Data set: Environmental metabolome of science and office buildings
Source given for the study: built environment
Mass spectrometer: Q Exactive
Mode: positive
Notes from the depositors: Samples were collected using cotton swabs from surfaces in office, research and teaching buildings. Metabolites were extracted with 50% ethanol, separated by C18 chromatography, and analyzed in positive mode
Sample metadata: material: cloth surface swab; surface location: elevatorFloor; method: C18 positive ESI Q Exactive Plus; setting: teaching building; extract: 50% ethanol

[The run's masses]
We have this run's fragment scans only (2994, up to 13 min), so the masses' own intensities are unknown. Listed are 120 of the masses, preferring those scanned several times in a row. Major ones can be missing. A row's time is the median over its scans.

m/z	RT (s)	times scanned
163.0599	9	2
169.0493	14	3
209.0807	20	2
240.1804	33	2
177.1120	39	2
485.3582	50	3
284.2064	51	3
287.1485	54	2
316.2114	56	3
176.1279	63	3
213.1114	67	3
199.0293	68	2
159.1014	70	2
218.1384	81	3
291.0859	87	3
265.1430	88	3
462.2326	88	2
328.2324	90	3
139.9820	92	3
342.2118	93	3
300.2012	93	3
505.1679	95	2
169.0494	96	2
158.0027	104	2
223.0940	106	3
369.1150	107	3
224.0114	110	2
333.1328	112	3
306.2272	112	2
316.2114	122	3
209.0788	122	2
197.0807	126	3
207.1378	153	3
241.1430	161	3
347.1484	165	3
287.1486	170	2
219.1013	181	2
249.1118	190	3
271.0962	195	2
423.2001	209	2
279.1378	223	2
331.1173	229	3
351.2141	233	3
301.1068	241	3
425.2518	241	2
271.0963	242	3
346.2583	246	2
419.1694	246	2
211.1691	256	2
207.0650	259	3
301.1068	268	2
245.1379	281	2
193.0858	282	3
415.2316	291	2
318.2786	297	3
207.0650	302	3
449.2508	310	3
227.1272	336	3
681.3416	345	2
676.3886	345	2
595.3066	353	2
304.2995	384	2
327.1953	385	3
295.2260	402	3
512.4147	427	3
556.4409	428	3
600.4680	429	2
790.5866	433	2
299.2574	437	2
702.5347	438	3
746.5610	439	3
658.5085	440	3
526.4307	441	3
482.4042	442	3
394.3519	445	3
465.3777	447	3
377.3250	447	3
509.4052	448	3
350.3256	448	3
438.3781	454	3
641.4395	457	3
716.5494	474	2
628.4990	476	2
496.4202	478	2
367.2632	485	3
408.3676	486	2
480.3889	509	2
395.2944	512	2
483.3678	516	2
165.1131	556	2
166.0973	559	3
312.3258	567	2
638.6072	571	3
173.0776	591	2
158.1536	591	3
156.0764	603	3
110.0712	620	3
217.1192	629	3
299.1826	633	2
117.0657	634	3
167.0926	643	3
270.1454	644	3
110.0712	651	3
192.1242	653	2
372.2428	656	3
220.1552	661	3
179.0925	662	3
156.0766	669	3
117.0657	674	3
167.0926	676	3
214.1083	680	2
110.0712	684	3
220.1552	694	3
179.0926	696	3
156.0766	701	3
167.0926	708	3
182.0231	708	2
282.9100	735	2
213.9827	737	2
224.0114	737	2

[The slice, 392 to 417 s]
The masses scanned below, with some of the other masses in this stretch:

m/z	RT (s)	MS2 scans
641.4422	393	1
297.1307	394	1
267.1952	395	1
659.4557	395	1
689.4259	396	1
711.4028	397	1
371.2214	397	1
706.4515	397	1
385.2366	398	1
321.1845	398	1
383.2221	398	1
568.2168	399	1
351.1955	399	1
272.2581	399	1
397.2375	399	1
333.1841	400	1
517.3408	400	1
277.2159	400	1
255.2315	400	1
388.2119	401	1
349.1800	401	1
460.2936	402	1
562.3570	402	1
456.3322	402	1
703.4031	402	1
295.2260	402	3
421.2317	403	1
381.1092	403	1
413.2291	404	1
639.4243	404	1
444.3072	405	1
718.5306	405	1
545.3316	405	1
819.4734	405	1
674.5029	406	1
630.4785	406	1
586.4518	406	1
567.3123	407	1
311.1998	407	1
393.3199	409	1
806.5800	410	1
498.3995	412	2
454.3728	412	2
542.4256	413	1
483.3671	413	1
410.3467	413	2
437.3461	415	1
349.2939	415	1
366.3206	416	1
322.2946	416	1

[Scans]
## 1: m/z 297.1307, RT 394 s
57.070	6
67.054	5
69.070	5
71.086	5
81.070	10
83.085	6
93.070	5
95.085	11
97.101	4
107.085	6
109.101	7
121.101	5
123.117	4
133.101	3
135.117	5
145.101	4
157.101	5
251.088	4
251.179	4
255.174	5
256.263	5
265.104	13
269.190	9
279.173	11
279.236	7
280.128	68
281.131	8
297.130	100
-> Best ion formula, uncertain: C13H22NaO6+. This spectrum alone may not be enough to confirm it.

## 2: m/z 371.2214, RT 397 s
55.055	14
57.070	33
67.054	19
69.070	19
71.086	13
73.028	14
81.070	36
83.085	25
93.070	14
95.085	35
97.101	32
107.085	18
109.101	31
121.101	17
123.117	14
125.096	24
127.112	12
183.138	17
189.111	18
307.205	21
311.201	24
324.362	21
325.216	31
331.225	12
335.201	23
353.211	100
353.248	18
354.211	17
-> Peaks explained: 353.211 C23H29O3+, 109.101 C8H13+, 97.101 C7H13+, 95.085 C7H11+, 81.070 C6H9+, 57.070 C4H9+. Ion formula C23H31O4+; adduct and structure open.

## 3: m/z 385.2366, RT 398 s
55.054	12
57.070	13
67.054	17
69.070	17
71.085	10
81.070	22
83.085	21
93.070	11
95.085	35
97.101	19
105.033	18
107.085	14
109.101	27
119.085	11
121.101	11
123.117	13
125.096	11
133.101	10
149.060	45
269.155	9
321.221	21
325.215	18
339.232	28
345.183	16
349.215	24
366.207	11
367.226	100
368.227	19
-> Fragment formulas: 367.226 C24H31O3+, 149.060 C9H9O2+, 95.085 C7H11+. Ion formula C24H33O4+; adduct and structure open.

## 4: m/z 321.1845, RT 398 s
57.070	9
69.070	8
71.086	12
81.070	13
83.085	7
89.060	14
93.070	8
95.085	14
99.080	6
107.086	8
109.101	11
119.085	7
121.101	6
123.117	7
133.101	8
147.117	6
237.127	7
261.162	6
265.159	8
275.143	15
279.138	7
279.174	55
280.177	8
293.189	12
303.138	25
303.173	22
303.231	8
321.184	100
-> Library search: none. Formula: undetermined. Neutral losses: H2O to 303.173, CO to 293.189, C2H2O to 279.174, C2H6O to 275.143. Fragments with one fitting formula: 109.101 C8H13+, 95.085 C7H11+, 89.060 C4H9O2+, 81.070 C6H9+, 71.086 C5H11+. Possible markers: 89.060 (polyethylene glycol unit).

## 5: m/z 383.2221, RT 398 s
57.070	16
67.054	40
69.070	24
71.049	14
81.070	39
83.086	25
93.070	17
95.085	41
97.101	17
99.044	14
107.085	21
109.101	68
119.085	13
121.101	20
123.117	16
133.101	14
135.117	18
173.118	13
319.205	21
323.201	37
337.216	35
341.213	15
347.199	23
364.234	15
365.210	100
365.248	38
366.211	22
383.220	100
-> Assigned product ions: 365.210 C24H29O3+, 109.101 C8H13+. Ion C24H31O4+; neutral C24H30O4, RDBE 10; structure open.

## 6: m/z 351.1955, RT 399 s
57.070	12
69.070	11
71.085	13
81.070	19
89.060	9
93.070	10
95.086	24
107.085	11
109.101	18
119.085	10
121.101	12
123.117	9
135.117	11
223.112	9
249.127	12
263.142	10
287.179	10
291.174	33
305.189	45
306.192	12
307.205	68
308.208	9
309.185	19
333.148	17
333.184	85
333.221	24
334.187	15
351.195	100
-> Best ion formula, uncertain: C23H27O3+.

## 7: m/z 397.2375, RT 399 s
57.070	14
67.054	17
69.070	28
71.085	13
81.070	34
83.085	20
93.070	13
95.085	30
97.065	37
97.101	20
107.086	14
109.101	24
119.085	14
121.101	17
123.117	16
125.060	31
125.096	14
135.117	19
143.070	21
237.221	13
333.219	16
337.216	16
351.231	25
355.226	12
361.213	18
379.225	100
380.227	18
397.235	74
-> Fragments: 379.225 C25H31O3+, 97.065 C6H9O+, 81.070 C6H9+. Best ion formula, uncertain: C25H33O4+.

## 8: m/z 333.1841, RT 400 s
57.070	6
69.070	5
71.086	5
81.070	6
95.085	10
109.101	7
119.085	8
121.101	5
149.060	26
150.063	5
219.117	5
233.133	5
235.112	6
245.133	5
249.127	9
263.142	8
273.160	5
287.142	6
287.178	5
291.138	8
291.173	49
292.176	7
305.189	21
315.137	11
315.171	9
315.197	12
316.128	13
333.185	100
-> Assigned ions: 305.189 C22H25O+, 291.173 C21H23O+, 149.060 C9H9O2+. Best ion formula, uncertain: C23H25O2+.

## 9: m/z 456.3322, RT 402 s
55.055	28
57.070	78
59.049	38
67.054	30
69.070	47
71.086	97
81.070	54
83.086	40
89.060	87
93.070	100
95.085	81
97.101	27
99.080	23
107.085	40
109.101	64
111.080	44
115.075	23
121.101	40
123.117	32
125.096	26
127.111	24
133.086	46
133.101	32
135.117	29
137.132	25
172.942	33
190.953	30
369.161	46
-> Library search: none. Candidate ion formulas, none certain: C25H46NO6+, score 0.37. Fragments with one fitting formula: 95.085 C7H11+, 93.070 C7H9+, 89.060 C4H9O2+, 71.086 C5H11+, 57.070 C4H9+. Possible markers: 89.060 (polyethylene glycol unit).

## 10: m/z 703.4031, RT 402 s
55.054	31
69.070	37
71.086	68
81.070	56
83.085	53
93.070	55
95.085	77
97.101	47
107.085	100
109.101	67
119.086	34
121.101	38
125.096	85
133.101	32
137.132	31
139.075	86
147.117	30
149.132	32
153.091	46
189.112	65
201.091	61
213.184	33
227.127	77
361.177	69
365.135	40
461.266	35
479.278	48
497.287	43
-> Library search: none. Formula: undetermined. Fragments with one fitting formula: 139.075 C8H11O2+, 125.096 C8H13O+, 107.085 C8H11+, 95.085 C7H11+, 71.086 C5H11+.

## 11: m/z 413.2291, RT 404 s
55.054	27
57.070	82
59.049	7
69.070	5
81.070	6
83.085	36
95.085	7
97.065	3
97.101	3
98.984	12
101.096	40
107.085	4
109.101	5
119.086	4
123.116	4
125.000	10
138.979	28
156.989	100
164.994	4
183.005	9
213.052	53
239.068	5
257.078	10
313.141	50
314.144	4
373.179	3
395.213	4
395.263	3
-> Assigned product ions: 213.052 C6H14O6P+, 156.989 C2H6O6P+, 57.070 C4H9+. Likely formula C18H37O8P ([M+H]+, ion C18H38O8P+).
Ranked candidates for C18H37O8P [M+H]+: CCCCOCCOP(=O)(OCCOCCCC)OCC(=O)OCCCC (in silico) 0.17 | not listed 0.83

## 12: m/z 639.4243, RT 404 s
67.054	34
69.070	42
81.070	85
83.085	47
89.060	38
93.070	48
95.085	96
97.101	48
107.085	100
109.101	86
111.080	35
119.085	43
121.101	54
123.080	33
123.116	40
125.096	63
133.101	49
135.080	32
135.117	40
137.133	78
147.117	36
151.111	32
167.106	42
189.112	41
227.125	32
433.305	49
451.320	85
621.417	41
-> Assigned product ions: 107.085 C8H11+, 95.085 C7H11+. Formula C39H58O7 ([M+H]+), rings plus double bonds: 11. No structure assigned.

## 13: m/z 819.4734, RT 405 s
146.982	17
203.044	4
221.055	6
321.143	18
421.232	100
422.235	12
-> Fragment formulas: 421.232 C18H39NaO7P+, 321.143 C12H27NaO6P+, 221.055 C6H15NaO5P+. Ion formula C36H78NaO14P2+; adduct and structure open. Class: Organic phosphoric acids and derivatives.

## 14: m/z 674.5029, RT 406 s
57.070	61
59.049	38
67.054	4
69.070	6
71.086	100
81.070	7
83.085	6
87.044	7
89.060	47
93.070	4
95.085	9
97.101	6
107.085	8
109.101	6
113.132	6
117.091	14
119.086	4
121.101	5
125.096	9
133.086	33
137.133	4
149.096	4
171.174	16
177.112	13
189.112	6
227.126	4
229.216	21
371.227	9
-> Likely formula C33H68O12 ([M+NH4]+, ion C33H72NO12+). Class: Organooxygen compounds.
Ranked candidates for C33H68O12 [M+NH4]+: CCCCCCCCOCC(C)OCC(C)OCC(C)OCCOCCOCCOCCOCCOCCOCCOCCO (in silico) 0.21 | CCCCCCCCCCCOCCOCCOCCOCCOCCOCCOCCOCCOCCOCCOCCO 0.04 | not listed 0.75

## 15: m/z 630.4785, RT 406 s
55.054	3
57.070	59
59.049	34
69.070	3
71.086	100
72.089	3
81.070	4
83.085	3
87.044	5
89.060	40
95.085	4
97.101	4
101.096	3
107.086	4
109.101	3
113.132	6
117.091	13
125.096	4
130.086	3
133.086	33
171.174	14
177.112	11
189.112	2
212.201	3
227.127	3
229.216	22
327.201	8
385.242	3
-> Fragment formulas: 71.086 C5H11+, 57.070 C4H9+. Likely formula C31H64O11 ([M+NH4]+, ion C31H68NO11+).
Ranked candidates for C31H64O11 [M+NH4]+: CCCCCCCCOCC(C)OCC(C)OCC(C)OCCOCCOCCOCCOCCOCCOCCO (in silico) 0.15 | CCCCCCCCCCCOCCOCCOCCOCCOCCOCCOCCOCCOCCOCCO 0.03 | not listed 0.82

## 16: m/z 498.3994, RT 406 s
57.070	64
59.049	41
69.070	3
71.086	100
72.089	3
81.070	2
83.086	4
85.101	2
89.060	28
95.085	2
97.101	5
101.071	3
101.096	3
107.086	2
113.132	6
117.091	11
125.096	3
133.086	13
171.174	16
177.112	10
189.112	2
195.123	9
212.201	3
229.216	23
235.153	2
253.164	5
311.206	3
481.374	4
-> Peaks explained: 89.060 C4H9O2+, 71.086 C5H11+, 59.049 C3H7O+, 57.070 C4H9+. Likely formula C25H52O8 ([M+NH4]+, ion C25H56NO8+). Class: Organooxygen compounds.
Ranked candidates for C25H52O8 [M+NH4]+: CCCCCCCCOCC(C)OCC(C)OCC(C)OCCOCCOCCOCCO (in silico) 0.11 | CCCCC(CC)COCC(C)OCC(C)OCC(C)OCCOCCOCCOCCO (in silico) 0.03 | not listed 0.86

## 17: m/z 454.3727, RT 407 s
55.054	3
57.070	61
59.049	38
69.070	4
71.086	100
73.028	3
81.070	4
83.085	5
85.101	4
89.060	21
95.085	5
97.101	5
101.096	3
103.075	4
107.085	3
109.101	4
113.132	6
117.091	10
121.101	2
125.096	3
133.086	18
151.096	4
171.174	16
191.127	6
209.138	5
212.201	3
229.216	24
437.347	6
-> Assigned product ions: 229.216 C14H29O2+, 133.086 C6H13O3+, 89.060 C4H9O2+, 71.086 C5H11+, 59.049 C3H7O+, 57.070 C4H9+. Likely formula C23H48O7 ([M+NH4]+, ion C23H52NO7+).
Ranked candidates for C23H48O7 [M+NH4]+: CCCCCCCCOCC(C)OCC(C)OCC(C)OCCOCCOCCO (in silico) 0.18 | not listed 0.82

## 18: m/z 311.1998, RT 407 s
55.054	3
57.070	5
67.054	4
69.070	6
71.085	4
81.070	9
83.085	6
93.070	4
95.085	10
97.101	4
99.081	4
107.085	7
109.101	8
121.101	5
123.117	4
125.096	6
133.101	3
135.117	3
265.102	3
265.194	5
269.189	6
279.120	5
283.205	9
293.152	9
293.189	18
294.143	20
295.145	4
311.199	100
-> Fragment formulas: 293.189 C21H25O+, 283.205 C20H27O+, 95.085 C7H11+. Best ion formula, uncertain: C21H27O2+.

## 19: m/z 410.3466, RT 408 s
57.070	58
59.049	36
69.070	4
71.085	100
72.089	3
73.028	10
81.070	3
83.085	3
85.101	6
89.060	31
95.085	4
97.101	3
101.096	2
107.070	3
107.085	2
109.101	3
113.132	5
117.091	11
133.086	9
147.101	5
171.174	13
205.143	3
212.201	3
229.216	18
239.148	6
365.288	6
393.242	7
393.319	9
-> Peaks explained: 171.174 C11H23O+, 71.085 C5H11+, 59.049 C3H7O+, 57.070 C4H9+. Likely formula C21H44O6 ([M+NH4]+, ion C21H48NO6+). Class: Organooxygen compounds.
Ranked candidates for C21H44O6 [M+NH4]+: CCCCCCCCOCC(C)OCC(C)OCC(C)OCCOCCO (in silico) 0.11 | not listed 0.89

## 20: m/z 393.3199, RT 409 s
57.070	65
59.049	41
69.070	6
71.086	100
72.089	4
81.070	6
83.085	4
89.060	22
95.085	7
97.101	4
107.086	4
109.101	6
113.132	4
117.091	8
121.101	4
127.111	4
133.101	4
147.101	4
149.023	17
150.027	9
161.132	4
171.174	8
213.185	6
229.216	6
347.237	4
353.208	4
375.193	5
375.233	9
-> Comes out with scan 19, and together they fit one molecule, C21H44O6, as [M+NH4]+ there and [M+H]+ here. So this ion is probably C21H45O6+.
Ranked candidates for C21H44O6 [M+H]+: CCCCCCCCOCC(C)OCC(C)OCC(C)OCCOCCO (in silico) 0.15 | CCCCC(CC)COCC(C)OCC(C)OCC(C)OCCOCCO (in silico) 0.05 | not listed 0.80

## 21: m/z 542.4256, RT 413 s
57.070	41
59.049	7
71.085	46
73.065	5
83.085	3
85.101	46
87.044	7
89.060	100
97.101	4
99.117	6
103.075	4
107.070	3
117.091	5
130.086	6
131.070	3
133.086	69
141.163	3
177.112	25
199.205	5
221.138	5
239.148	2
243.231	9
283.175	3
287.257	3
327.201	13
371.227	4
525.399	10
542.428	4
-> Fragments: 133.086 C6H13O3+, 89.060 C4H9O2+. Ion formula C27H60NO9+; adduct and structure open. Class: Organooxygen compounds.

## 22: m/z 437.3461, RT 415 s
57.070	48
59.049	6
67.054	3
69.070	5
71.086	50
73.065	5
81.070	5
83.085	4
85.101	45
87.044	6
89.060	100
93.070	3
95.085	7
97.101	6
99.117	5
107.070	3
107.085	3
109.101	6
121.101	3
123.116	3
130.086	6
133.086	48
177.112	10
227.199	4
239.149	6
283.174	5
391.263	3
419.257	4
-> Comes out with scan 17, and the two masses fit one molecule, C23H48O7, as [M+NH4]+ there and [M+H]+ here. Fragment formulas: 177.112 C8H17O4+, 133.086 C6H13O3+, 89.060 C4H9O2+, 85.101 C6H13+, 71.086 C5H11+, 57.070 C4H9+. Tentatively CCCCCCCCCCCOCCOCCOCCOCCOCCOCCO or a related isomer (C23H48O7, [M+H]+). Class: Organooxygen compounds.

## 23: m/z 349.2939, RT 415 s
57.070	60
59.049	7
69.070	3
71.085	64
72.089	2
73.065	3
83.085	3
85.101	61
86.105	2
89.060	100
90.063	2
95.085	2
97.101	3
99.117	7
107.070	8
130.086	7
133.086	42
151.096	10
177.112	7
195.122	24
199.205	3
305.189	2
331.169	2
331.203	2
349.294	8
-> Peaks explained: 85.101 C6H13+, 71.085 C5H11+. Ion formula C19H41O5+; adduct and structure open. Class: Organooxygen compounds.

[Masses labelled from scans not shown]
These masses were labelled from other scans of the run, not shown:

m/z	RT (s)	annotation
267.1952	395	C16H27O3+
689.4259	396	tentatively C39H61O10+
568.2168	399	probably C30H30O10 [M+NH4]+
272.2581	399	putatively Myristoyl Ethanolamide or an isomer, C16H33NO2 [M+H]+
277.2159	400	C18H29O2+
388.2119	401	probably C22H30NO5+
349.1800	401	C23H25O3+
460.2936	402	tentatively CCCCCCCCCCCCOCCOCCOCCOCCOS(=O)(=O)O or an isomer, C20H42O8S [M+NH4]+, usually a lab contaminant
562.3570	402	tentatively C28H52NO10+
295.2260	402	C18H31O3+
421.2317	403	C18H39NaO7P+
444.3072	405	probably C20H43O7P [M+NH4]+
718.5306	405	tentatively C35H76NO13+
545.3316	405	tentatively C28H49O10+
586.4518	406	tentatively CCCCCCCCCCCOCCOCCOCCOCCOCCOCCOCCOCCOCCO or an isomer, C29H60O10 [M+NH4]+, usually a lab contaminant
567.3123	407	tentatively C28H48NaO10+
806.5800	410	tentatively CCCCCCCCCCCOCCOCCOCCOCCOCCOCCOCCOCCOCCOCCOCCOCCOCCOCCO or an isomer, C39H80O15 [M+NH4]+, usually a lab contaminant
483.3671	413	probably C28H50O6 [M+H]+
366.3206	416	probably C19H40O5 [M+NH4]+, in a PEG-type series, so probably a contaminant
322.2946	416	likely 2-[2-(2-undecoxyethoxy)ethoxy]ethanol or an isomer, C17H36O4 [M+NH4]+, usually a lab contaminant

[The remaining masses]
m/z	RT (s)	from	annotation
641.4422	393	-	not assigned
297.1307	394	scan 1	tentatively C13H22NaO6+
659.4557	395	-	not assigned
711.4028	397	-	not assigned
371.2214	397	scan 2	C23H31O4+
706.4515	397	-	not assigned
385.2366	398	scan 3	C24H33O4+
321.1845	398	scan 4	not assigned
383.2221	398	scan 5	C24H31O4+
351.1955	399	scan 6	tentatively C23H27O3+
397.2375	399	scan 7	tentatively C25H33O4+
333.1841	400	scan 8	tentatively C23H25O2+
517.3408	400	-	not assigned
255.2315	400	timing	probably [M+H-NH3]+ of the molecule that gives 272.2581 (putatively Myristoyl Ethanolamide or an isomer)
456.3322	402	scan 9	not assigned
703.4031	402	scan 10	not assigned
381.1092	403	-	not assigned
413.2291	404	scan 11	probably C18H37O8P [M+H]+
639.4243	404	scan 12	probably C39H58O7 [M+H]+
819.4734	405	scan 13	C36H78NaO14P2+
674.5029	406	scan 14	probably C33H68O12 [M+NH4]+
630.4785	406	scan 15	probably C31H64O11 [M+NH4]+, in a PEG-type series, so probably a contaminant
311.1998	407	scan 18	tentatively C21H27O2+
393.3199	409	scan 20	probably C21H44O6 [M+H]+
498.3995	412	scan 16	probably C25H52O8 [M+NH4]+, in a PEG-type series, so probably a contaminant
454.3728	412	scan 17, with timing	probably [M+NH4]+ of the molecule that gives 437.3461 (tentatively CCCCCCCCCCCOCCOCCOCCOCCOCCOCCO or an isomer), usually a lab contaminant
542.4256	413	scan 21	C27H60NO9+, in a PEG-type series, so probably a contaminant
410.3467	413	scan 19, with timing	probably [M+NH4]+ of the molecule that gives 393.3199 (C21H44O6)
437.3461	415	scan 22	tentatively CCCCCCCCCCCOCCOCCOCCOCCOCCOCCO or an isomer, C23H48O7 [M+H]+, usually a lab contaminant
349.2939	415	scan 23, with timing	probably [M+H]+ of the molecule that gives 366.3206 (C19H40O5), in a PEG-type series, so probably a contaminant

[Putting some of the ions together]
- At 399 s, 2 masses probably come from one molecule, putatively Myristoyl Ethanolamide or an isomer (C16H33NO2): 272.2581 [M+H]+ and 255.2315 [M+H-NH3]+.
- At 409 s, 2 masses probably come from one molecule, C21H44O6: 393.3199 [M+H]+ and 410.3467 [M+NH4]+.
- At 415 s, 2 masses probably come from one molecule, tentatively CCCCCCCCCCCOCCOCCOCCOCCOCCOCCO or an isomer (C23H48O7), usually a lab contaminant: 437.3461 [M+H]+ and 454.3728 [M+NH4]+.
- At 416 s, 2 masses probably come from one molecule, C19H40O5, in a PEG-type series, so probably a contaminant: 366.3206 [M+NH4]+ and 349.2939 [M+H]+.